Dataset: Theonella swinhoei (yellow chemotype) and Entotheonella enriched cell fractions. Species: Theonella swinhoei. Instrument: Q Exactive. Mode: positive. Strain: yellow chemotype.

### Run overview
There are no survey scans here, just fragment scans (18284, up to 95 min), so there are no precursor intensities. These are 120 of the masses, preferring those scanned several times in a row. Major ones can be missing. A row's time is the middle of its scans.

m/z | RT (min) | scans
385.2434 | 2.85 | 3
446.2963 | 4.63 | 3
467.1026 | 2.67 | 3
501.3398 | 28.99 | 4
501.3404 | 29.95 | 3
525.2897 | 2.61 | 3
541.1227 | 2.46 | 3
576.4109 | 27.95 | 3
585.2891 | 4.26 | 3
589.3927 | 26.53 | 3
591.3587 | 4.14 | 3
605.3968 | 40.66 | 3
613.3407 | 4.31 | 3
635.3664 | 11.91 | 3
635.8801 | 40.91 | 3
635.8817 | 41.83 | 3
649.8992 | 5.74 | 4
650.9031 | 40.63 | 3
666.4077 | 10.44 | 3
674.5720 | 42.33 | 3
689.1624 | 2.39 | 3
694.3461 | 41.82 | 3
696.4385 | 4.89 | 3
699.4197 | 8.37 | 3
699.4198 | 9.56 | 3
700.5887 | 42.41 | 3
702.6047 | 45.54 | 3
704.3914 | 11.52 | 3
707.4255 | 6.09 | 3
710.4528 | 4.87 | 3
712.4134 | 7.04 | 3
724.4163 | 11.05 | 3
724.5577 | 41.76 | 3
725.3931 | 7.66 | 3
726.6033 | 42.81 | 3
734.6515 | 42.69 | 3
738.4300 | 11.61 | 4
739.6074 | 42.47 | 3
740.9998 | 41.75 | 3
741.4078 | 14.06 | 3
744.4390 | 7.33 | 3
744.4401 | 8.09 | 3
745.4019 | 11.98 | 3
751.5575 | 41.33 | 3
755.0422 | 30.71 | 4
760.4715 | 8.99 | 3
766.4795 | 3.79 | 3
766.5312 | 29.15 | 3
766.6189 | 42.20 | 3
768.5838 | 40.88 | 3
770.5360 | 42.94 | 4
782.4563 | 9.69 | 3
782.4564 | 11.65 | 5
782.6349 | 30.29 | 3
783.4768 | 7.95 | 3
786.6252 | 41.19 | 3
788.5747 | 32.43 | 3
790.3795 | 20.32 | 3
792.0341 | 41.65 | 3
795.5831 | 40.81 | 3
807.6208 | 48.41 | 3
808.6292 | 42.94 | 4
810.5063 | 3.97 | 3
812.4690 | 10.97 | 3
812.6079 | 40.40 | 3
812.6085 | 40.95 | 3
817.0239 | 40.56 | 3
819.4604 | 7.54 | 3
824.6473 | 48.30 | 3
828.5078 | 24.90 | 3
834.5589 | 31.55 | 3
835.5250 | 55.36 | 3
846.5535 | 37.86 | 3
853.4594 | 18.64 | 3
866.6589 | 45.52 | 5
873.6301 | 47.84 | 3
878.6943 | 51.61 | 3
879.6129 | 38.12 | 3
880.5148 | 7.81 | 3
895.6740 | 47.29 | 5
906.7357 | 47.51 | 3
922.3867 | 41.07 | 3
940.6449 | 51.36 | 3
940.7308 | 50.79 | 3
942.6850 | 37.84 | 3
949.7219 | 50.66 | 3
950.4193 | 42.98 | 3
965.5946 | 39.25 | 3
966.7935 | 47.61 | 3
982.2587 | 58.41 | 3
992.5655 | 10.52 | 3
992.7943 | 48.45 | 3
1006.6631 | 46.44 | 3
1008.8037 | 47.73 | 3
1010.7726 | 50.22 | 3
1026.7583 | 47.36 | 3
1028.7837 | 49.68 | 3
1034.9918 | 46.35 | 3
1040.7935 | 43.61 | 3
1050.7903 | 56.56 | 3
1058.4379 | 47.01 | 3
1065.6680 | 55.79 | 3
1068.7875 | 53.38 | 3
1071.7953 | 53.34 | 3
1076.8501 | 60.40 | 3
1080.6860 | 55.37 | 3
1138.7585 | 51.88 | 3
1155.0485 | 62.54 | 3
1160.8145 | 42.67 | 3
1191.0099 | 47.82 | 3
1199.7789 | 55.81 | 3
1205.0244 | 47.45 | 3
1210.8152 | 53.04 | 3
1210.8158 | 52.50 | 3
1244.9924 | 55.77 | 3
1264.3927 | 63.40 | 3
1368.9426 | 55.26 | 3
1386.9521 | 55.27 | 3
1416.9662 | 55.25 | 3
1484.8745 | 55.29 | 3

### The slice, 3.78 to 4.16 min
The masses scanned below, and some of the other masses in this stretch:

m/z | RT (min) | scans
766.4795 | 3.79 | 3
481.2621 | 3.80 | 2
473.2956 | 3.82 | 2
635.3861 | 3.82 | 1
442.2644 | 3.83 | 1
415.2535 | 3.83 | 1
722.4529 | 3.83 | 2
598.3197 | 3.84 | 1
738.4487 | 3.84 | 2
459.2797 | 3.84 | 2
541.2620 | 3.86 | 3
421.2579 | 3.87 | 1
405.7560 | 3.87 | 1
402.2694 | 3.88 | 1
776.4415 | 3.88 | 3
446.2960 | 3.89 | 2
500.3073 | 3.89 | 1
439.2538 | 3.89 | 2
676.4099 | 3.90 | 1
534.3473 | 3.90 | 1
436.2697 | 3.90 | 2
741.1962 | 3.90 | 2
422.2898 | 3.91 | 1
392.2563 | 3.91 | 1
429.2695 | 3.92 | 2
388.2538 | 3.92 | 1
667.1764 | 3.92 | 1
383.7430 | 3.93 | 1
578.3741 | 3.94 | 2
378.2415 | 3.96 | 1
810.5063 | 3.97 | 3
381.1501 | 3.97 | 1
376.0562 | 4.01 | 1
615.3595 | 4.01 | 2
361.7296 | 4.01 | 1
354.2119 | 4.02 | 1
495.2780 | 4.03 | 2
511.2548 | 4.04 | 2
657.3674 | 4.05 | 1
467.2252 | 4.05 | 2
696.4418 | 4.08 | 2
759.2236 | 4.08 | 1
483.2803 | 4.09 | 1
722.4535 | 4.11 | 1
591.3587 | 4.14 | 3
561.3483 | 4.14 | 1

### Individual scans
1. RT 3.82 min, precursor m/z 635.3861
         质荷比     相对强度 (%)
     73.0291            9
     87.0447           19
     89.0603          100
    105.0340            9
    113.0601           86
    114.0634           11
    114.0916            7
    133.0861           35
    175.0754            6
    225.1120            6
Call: Tentative composition C28H59O15+. This ion alone may not settle the call.
Peaks:
- m/z 73.0291 C3H5O2+
- m/z 87.0447 C4H7O2+
- m/z 89.0603 C4H9O2+
- m/z 105.0340 C7H5O+
- m/z 113.0601 C6H9O2+
- m/z 175.0754 C11H11O2+
- m/z 225.1120 C12H17O4+

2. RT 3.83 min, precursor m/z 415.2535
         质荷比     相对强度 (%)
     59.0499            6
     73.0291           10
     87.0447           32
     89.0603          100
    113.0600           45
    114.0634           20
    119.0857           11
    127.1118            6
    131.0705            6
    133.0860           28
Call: Likely Nonaethylene glycol, OCCOCCOCCOCCOCCOCCOCCOCCOCCO (C18H38O10, [M+H]+). This scan alone may not settle the call.
Possible structures for C18H38O10 [M+H]+ (probability):
- 0.81 Nonaethylene glycol, OCCOCCOCCOCCOCCOCCOCCOCCOCCO
- 0.19 other
Peaks:
- m/z 59.0499 C3H7O+
- m/z 73.0291 C3H5O2+
- m/z 87.0447 C4H7O2+
- m/z 89.0603 C4H9O2+ (*CCOCCO)
- m/z 113.0600 C6H9O2+
- m/z 119.0857 C9H11+
- m/z 127.1118 C8H15O+
- m/z 131.0705 C6H11O3+

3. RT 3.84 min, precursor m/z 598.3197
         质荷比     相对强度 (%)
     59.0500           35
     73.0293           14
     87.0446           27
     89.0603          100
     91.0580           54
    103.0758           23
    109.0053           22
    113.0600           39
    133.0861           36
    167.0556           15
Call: Small ions: 89.0603 C4H9O2+, 87.0446 C4H7O2+, 73.0293 C3H5O2+, 59.0500 C3H7O+.

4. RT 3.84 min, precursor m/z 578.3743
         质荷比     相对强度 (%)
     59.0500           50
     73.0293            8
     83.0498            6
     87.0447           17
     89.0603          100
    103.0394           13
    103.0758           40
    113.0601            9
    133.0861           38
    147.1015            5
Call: Ion C25H56NO13+, likely [M+NH4]+ of C25H52O13; structure open.
Possible structures for C25H52O13 [M+NH4]+ (probability):
- 0.37 COCCOCCOCCOCCOCCOCCOCCOCCOCCOCCOCCOCCO
- 0.63 other
Peaks:
- m/z 59.0500 C3H7O+
- m/z 73.0293 C3H5O2+
- m/z 83.0498 C5H7O+
- m/z 87.0447 C4H7O2+
- m/z 89.0603 C4H9O2+
- m/z 103.0394 C4H7O3+
- m/z 103.0758 C5H11O2+
- m/z 113.0601 C6H9O2+
- m/z 147.1015 C7H15O3+

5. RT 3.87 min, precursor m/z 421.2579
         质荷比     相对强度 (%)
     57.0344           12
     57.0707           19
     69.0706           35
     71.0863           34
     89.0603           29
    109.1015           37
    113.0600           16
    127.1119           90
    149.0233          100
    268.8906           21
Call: Ion C24H37O6+, likely [M+H]+ of C24H36O6; structure open.
Peaks:
- m/z 57.0344 C3H5O+
- m/z 57.0707 C4H9+
- m/z 69.0706 C5H9+
- m/z 71.0863 C5H11+
- m/z 109.1015 C8H13+
- m/z 113.0600 C6H9O2+
- m/z 127.1119 C8H15O+

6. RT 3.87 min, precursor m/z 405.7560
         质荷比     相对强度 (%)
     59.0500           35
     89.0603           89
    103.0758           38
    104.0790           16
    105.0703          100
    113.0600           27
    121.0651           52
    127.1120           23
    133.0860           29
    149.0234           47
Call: Small ions: 89.0603 C4H9O2+, 59.0500 C3H7O+.

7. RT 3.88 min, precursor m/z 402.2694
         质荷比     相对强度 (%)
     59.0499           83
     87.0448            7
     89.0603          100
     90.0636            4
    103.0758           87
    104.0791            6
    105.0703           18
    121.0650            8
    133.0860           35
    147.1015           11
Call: Tentatively COCCOCCOCCOCCOCCOCCOCCOCCO (C17H36O9, [M+NH4]+).
Possible structures for C17H36O9 [M+NH4]+ (probability):
- 0.57 COCCOCCOCCOCCOCCOCCOCCOCCO
- 0.43 other
Peaks:
- m/z 59.0499 C3H7O+
- m/z 87.0448 C4H7O2+
- m/z 89.0603 C4H9O2+
- m/z 103.0758 C5H11O2+
- m/z 105.0703 C8H9+
- m/z 121.0650 C8H9O+
- m/z 147.1015 C7H15O3+

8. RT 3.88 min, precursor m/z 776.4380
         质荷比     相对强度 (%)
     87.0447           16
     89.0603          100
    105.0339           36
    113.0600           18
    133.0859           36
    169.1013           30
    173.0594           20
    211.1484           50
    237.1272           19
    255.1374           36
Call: Small ions: 89.0603 C4H9O2+, 87.0447 C4H7O2+.

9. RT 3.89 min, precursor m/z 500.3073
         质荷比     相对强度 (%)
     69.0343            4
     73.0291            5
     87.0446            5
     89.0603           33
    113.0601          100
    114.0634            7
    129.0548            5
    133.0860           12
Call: Ion C22H46NO11+, likely [M+NH4]+ of C22H42O11; structure open.
Possible structures for C22H42O11 [M+NH4]+ (probability):
- 0.30 C=C(C)C(=O)OCCOCCOCCOCCOCCOCCOCCOCCOCCO
- 0.70 other
Peaks:
- m/z 69.0343 C4H5O+
- m/z 73.0291 C3H5O2+
- m/z 87.0446 C4H7O2+
- m/z 89.0603 C4H9O2+
- m/z 113.0601 C6H9O2+
- m/z 129.0548 C6H9O3+

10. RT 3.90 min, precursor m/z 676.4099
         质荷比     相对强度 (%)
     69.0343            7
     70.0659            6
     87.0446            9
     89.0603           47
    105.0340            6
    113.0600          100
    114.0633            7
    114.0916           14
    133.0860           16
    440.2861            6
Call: Tentative composition C30H62NO15+.
Possible structures for C30H58O15 [M+NH4]+ (probability):
- 0.58 C=C(C)C(=O)OCCOCCOCCOCCOCCOCCOCCOCCOCCOCCOCCOCCOCCO
- 0.42 other
Peaks:
- m/z 69.0343 C4H5O+
- m/z 87.0446 C4H7O2+
- m/z 89.0603 C4H9O2+
- m/z 105.0340 C7H5O+
- m/z 113.0600 C6H9O2+
- m/z 440.2861 C20H42NO9+

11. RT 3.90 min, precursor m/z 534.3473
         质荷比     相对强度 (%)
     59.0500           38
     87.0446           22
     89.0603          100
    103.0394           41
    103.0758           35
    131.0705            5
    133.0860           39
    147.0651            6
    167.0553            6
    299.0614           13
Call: Tentatively COCCOCCOCCOCCOCCOCCOCCOCCOCCOCCOCCO (C23H48O12, [M+NH4]+). Class: Organooxygen compounds.
Possible structures for C23H48O12 [M+NH4]+ (probability):
- 0.70 COCCOCCOCCOCCOCCOCCOCCOCCOCCOCCOCCO
- 0.30 other
Peaks:
- m/z 59.0500 C3H7O+
- m/z 87.0446 C4H7O2+
- m/z 89.0603 C4H9O2+
- m/z 103.0394 C4H7O3+
- m/z 103.0758 C5H11O2+
- m/z 131.0705 C6H11O3+
- m/z 147.0651 C6H11O4+
- m/z 167.0553 C5H11O6+

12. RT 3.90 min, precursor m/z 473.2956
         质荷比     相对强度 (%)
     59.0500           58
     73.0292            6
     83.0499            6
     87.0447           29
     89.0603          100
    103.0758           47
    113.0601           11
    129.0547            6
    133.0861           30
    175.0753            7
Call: Tentatively COCCOCCOCCOCCOCCOCCOCCOCCOCCOCCO (C21H44O11, [M+H]+).
Possible structures for C21H44O11 [M+H]+ (probability):
- 0.53 COCCOCCOCCOCCOCCOCCOCCOCCOCCOCCO
- 0.47 other
Peaks:
- m/z 59.0500 C3H7O+
- m/z 73.0292 C3H5O2+
- m/z 83.0499 C5H7O+
- m/z 87.0447 C4H7O2+
- m/z 89.0603 C4H9O2+
- m/z 103.0758 C5H11O2+
- m/z 113.0601 C6H9O2+
- m/z 129.0547 C6H9O3+
- m/z 175.0753 C11H11O2+

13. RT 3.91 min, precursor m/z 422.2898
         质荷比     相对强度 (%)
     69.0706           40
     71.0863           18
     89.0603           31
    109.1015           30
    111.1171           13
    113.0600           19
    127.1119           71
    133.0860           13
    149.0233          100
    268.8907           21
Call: Ion C24H40NO5+, likely [M+NH4]+ of C24H36O5; structure open.
Peaks:
- m/z 69.0706 C5H9+
- m/z 71.0863 C5H11+
- m/z 109.1015 C8H13+
- m/z 111.1171 C8H15+
- m/z 113.0600 C6H9O2+
- m/z 127.1119 C8H15O+

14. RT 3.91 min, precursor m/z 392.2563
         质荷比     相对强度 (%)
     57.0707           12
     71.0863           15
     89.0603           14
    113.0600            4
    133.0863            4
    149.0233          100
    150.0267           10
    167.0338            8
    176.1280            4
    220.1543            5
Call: Ranked ion formulas (unconfirmed): C19H39NO5P+, score 0.35; C18H38N3O4S+, score 0.14. Small ions: 89.0603 C4H9O2+, 71.0863 C5H11+, 57.0707 C4H9+.

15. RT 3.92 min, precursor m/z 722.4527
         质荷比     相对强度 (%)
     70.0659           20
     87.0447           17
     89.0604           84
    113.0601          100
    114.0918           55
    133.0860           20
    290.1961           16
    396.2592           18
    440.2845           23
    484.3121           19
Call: Tentative composition C32H68NO16+.
Possible structures for C32H67NO16 [M+H]+ (probability):
- 0.11 OCCOCCOCCOCCOCCOCCOCCOCCNCCOCCOCCOCCOCCOCCOCCOCCO
- 0.03 OCCOCCOCCOCCOCCOCCN(CCOCCOCCOCCOCCO)CCOCCOCCOCCOCCO (in silico)
- 0.86 other
Peaks:
- m/z 70.0659 C4H8N+
- m/z 87.0447 C4H7O2+
- m/z 89.0604 C4H9O2+
- m/z 113.0601 C6H9O2+
- m/z 114.0918 C6H12NO+
- m/z 290.1961 C14H28NO5+
- m/z 440.2845 C20H42NO9+
- m/z 484.3121 C22H46NO10+

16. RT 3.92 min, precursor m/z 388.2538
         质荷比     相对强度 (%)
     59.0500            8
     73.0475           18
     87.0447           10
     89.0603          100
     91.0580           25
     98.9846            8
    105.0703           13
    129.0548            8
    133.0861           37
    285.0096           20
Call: [M+NH4]+ of C16H34O9; a weak lead is Octaethylene glycol, OCCOCCOCCOCCOCCOCCOCCOCCO or something close to it.
Possible structures for C16H34O9 [M+NH4]+ (probability):
- 0.29 Octaethylene glycol, OCCOCCOCCOCCOCCOCCOCCOCCO
- 0.71 other
Peaks:
- m/z 59.0500 C3H7O+
- m/z 87.0447 C4H7O2+
- m/z 89.0603 C4H9O2+
- m/z 105.0703 C8H9+
- m/z 129.0548 C6H9O3+

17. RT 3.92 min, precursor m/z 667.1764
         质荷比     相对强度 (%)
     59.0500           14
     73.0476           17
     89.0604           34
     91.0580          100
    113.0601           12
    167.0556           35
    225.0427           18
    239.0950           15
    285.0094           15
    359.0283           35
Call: Likely siloxane background ion. This scan alone may not settle the call.

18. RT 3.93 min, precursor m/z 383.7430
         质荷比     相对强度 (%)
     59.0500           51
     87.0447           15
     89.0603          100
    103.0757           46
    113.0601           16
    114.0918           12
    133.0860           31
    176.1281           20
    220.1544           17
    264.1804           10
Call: Small ions: 89.0603 C4H9O2+, 87.0447 C4H7O2+, 59.0500 C3H7O+.

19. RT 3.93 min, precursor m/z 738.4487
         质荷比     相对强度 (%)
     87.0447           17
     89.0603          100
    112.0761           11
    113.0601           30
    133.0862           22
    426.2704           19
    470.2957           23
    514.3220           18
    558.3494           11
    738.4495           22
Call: Small ions: 89.0603 C4H9O2+, 87.0447 C4H7O2+.

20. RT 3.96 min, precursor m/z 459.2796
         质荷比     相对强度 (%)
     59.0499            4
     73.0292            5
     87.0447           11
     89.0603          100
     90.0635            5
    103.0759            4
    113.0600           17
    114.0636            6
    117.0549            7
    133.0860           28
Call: Ranked ion formulas (unconfirmed): C20H43O11+, score 0.43. Small ions: 117.0549 C5H9O3+, 89.0603 C4H9O2+, 87.0447 C4H7O2+.

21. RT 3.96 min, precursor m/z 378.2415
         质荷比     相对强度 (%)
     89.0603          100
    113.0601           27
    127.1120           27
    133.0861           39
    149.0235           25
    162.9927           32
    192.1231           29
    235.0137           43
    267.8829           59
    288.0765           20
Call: Small ions: 89.0603 C4H9O2+.

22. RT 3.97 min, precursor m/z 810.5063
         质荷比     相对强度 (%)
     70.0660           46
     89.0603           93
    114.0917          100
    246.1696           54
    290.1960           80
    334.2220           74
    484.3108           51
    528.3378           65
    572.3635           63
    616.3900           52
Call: Small ions: 89.0603 C4H9O2+, 70.0660 C4H8N+.

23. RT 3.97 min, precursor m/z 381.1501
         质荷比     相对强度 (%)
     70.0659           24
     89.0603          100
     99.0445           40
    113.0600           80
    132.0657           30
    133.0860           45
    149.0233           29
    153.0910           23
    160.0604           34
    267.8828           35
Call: Best structure, with high confidence: EGTA, O=C(O)CN(CCOCCOCCN(CC(=O)O)CC(=O)O)CC(=O)O (C14H24N2O10, [M+H]+).
Possible structures for C14H24N2O10 [M+H]+ (probability):
- 1.00 EGTA, O=C(O)CN(CCOCCOCCN(CC(=O)O)CC(=O)O)CC(=O)O
- 0.00 other
Peaks:
- m/z 70.0659 C4H8N+
- m/z 89.0603 C4H9O2+
- m/z 99.0445 C5H7O2+
- m/z 113.0600 C6H9O2+
- m/z 132.0657 C5H10NO3+
- m/z 153.0910 C9H13O2+
- m/z 160.0604 C6H10NO4+ (*CCN(CC(=O)O)CC(=O)O)

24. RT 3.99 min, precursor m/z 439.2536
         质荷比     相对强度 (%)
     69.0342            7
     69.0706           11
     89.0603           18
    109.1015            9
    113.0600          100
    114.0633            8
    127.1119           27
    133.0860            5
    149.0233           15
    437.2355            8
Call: [M+H]+ of C20H38O10; a weak lead is C=C(C)C(=O)OCCOCCOCCOCCOCCOCCOCCOCCO or something close to it.
Possible structures for C20H38O10 [M+H]+ (probability):
- 0.37 C=C(C)C(=O)OCCOCCOCCOCCOCCOCCOCCOCCO
- 0.63 other
Peaks:
- m/z 69.0342 C4H5O+
- m/z 69.0706 C5H9+
- m/z 89.0603 C4H9O2+
- m/z 109.1015 C8H13+
- m/z 113.0600 C6H9O2+
- m/z 127.1119 C8H15O+

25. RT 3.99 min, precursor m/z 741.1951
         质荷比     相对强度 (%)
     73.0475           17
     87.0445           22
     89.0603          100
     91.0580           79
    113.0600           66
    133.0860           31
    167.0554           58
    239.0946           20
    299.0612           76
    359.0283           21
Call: Small ions: 89.0603 C4H9O2+, 87.0445 C4H7O2+.

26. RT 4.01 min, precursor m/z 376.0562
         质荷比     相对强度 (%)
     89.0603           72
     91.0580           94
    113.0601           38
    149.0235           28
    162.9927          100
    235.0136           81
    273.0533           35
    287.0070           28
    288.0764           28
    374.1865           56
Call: Small ions: 89.0603 C4H9O2+.

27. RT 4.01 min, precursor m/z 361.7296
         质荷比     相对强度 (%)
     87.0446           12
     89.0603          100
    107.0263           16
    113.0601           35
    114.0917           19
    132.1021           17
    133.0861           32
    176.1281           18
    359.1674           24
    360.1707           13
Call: Small ions: 89.0603 C4H9O2+, 87.0446 C4H7O2+.

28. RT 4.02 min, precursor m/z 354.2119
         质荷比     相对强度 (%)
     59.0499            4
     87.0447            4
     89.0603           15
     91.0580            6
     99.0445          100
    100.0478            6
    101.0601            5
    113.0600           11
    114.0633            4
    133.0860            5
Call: Ion C15H32NO8+, likely [M+NH4]+ of C15H28O8; structure open.
Possible structures for C15H28O8 [M+NH4]+ (probability):
- 0.31 C=CC(=O)OCCOCCOCCOCCOCCOCCO
- 0.69 other
Peaks:
- m/z 59.0499 C3H7O+
- m/z 87.0447 C4H7O2+
- m/z 89.0603 C4H9O2+
- m/z 99.0445 C5H7O2+
- m/z 101.0601 C5H9O2+
- m/z 113.0600 C6H9O2+

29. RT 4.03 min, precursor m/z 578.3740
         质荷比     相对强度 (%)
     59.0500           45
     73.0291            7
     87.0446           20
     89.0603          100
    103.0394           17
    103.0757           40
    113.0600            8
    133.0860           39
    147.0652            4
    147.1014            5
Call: Ion C25H56NO13+, likely [M+NH4]+ of C25H52O13; structure open.
Possible structures for C25H52O13 [M+NH4]+ (probability):
- 0.37 COCCOCCOCCOCCOCCOCCOCCOCCOCCOCCOCCOCCO
- 0.63 other
Peaks:
- m/z 59.0500 C3H7O+
- m/z 73.0291 C3H5O2+
- m/z 87.0446 C4H7O2+
- m/z 89.0603 C4H9O2+
- m/z 103.0394 C4H7O3+
- m/z 103.0757 C5H11O2+
- m/z 113.0600 C6H9O2+
- m/z 147.0652 C6H11O4+
- m/z 147.1014 C7H15O3+

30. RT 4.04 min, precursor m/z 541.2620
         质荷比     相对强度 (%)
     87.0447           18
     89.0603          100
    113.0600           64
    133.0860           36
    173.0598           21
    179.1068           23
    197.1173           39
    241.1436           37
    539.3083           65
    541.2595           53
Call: Small ions: 89.0603 C4H9O2+, 87.0447 C4H7O2+.

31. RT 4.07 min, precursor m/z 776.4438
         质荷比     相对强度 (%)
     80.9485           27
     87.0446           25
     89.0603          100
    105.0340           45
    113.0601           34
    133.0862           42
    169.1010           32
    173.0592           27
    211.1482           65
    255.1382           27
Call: Small ions: 89.0603 C4H9O2+, 87.0446 C4H7O2+.

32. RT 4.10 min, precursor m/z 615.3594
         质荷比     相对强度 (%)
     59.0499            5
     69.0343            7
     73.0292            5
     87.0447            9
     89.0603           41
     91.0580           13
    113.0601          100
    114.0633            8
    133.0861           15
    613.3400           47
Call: Tentative composition C28H55O14+. This ion alone may not settle the call.
Peaks:
- m/z 59.0499 C3H7O+
- m/z 69.0343 C4H5O+
- m/z 73.0292 C3H5O2+
- m/z 87.0447 C4H7O2+
- m/z 89.0603 C4H9O2+
- m/z 113.0601 C6H9O2+

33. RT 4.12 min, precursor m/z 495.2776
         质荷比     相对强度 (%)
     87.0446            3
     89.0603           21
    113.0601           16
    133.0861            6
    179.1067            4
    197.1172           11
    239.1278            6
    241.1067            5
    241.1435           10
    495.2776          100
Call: Ion C21H44NaO11+, likely [M+Na]+ of C21H44O11; structure open. This ion alone may not settle the call.
Peaks:
- m/z 87.0446 C4H7O2+
- m/z 89.0603 C4H9O2+
- m/z 113.0601 C6H9O2+
- m/z 495.2776 C21H44NaO11+ (precursor)

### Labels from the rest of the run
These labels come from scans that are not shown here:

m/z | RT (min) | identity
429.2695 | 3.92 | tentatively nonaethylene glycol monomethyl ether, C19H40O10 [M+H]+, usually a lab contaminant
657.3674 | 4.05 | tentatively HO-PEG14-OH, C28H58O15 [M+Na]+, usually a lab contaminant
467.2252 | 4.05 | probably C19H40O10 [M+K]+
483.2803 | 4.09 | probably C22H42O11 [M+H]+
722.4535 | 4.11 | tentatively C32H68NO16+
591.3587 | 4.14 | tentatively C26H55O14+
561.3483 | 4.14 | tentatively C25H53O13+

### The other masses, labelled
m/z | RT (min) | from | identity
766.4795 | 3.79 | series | probably a PEG-type polymer or detergent, one of a series 44.026 Da apart in neutral mass
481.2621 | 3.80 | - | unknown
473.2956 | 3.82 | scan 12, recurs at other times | tentatively COCCOCCOCCOCCOCCOCCOCCOCCOCCOCCO, C21H44O11 [M+H]+, usually a lab contaminant (perhaps background, or a peak's tail)
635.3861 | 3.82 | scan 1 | tentatively C28H59O15+
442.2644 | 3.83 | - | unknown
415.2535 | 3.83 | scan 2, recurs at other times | likely Nonaethylene glycol, C18H38O10 [M+H]+, usually a lab contaminant (perhaps background, or a peak's tail)
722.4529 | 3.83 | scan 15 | tentatively C32H68NO16+, in a PEG-type series, so probably a contaminant
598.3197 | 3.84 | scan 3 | unknown
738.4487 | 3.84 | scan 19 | unknown
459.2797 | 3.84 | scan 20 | unknown
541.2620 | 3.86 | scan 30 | unknown
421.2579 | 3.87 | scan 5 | probably C24H36O6 [M+H]+
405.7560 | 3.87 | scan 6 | unknown
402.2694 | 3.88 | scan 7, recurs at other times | tentatively COCCOCCOCCOCCOCCOCCOCCOCCO, C17H36O9 [M+NH4]+, usually a lab contaminant (perhaps background, or a peak's tail)
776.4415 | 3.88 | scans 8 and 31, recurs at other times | unknown (perhaps background, or a peak's tail)
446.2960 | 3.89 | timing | probably [M+NH4]+ of the molecule that gives 429.2695 (tentatively nonaethylene glycol monomethyl ether), usually a lab contaminant
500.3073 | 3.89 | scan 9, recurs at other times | probably C22H42O11 [M+NH4]+ (perhaps background, or a peak's tail)
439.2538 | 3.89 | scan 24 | tentatively C=C(C)C(=O)OCCOCCOCCOCCOCCOCCOCCOCCO or an isomer, C20H38O10 [M+H]+, usually a lab contaminant
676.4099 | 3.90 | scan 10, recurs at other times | tentatively C30H62NO15+ (perhaps background, or a peak's tail)
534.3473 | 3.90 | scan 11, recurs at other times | tentatively COCCOCCOCCOCCOCCOCCOCCOCCOCCOCCOCCO, C23H48O12 [M+NH4]+, usually a lab contaminant (perhaps background, or a peak's tail)
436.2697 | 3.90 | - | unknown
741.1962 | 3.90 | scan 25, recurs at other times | unknown (perhaps background, or a peak's tail)
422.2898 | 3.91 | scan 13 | probably C24H36O5 [M+NH4]+
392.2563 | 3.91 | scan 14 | unknown
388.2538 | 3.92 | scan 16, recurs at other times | tentatively Octaethylene glycol or an isomer, C16H34O9 [M+NH4]+, usually a lab contaminant (perhaps background, or a peak's tail)
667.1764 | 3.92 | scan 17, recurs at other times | probably a siloxane background ion (perhaps background, or a peak's tail)
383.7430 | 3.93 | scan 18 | unknown
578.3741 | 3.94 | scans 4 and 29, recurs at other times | probably C25H52O13 [M+NH4]+ (perhaps background, or a peak's tail)
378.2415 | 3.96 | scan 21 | unknown
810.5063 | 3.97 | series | probably a PEG-type polymer or detergent, one of a series 44.026 Da apart in neutral mass
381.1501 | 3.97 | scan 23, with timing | EGTA, C14H24N2O10 [M+H]+, usually a lab contaminant, though it may just be [M+2Na-H]+ of the molecule that gives 354.2119 (C15H28O8)
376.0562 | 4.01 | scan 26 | unknown
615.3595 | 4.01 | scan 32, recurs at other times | tentatively C28H55O14+ (perhaps background, or a peak's tail)
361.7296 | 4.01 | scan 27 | unknown
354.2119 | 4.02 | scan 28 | probably C15H28O8 [M+NH4]+
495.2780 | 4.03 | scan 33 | probably C21H44O11 [M+Na]+, in a PEG-type series, so probably a contaminant
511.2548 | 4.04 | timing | probably [M+K]+ of the molecule that gives 495.2780 (C21H44O11), in a PEG-type series, so probably a contaminant
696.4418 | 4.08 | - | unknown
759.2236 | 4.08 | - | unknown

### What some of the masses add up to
- At 3.92 min, 2 masses probably come from one molecule, tentatively nonaethylene glycol monomethyl ether (C19H40O10), usually a lab contaminant: 429.2695 [M+H]+ and 446.2960 [M+NH4]+.
- At 4.03 min, 2 masses probably come from one molecule, C21H44O11, in a PEG-type series, so probably a contaminant: 495.2780 [M+Na]+ and 511.2548 [M+K]+.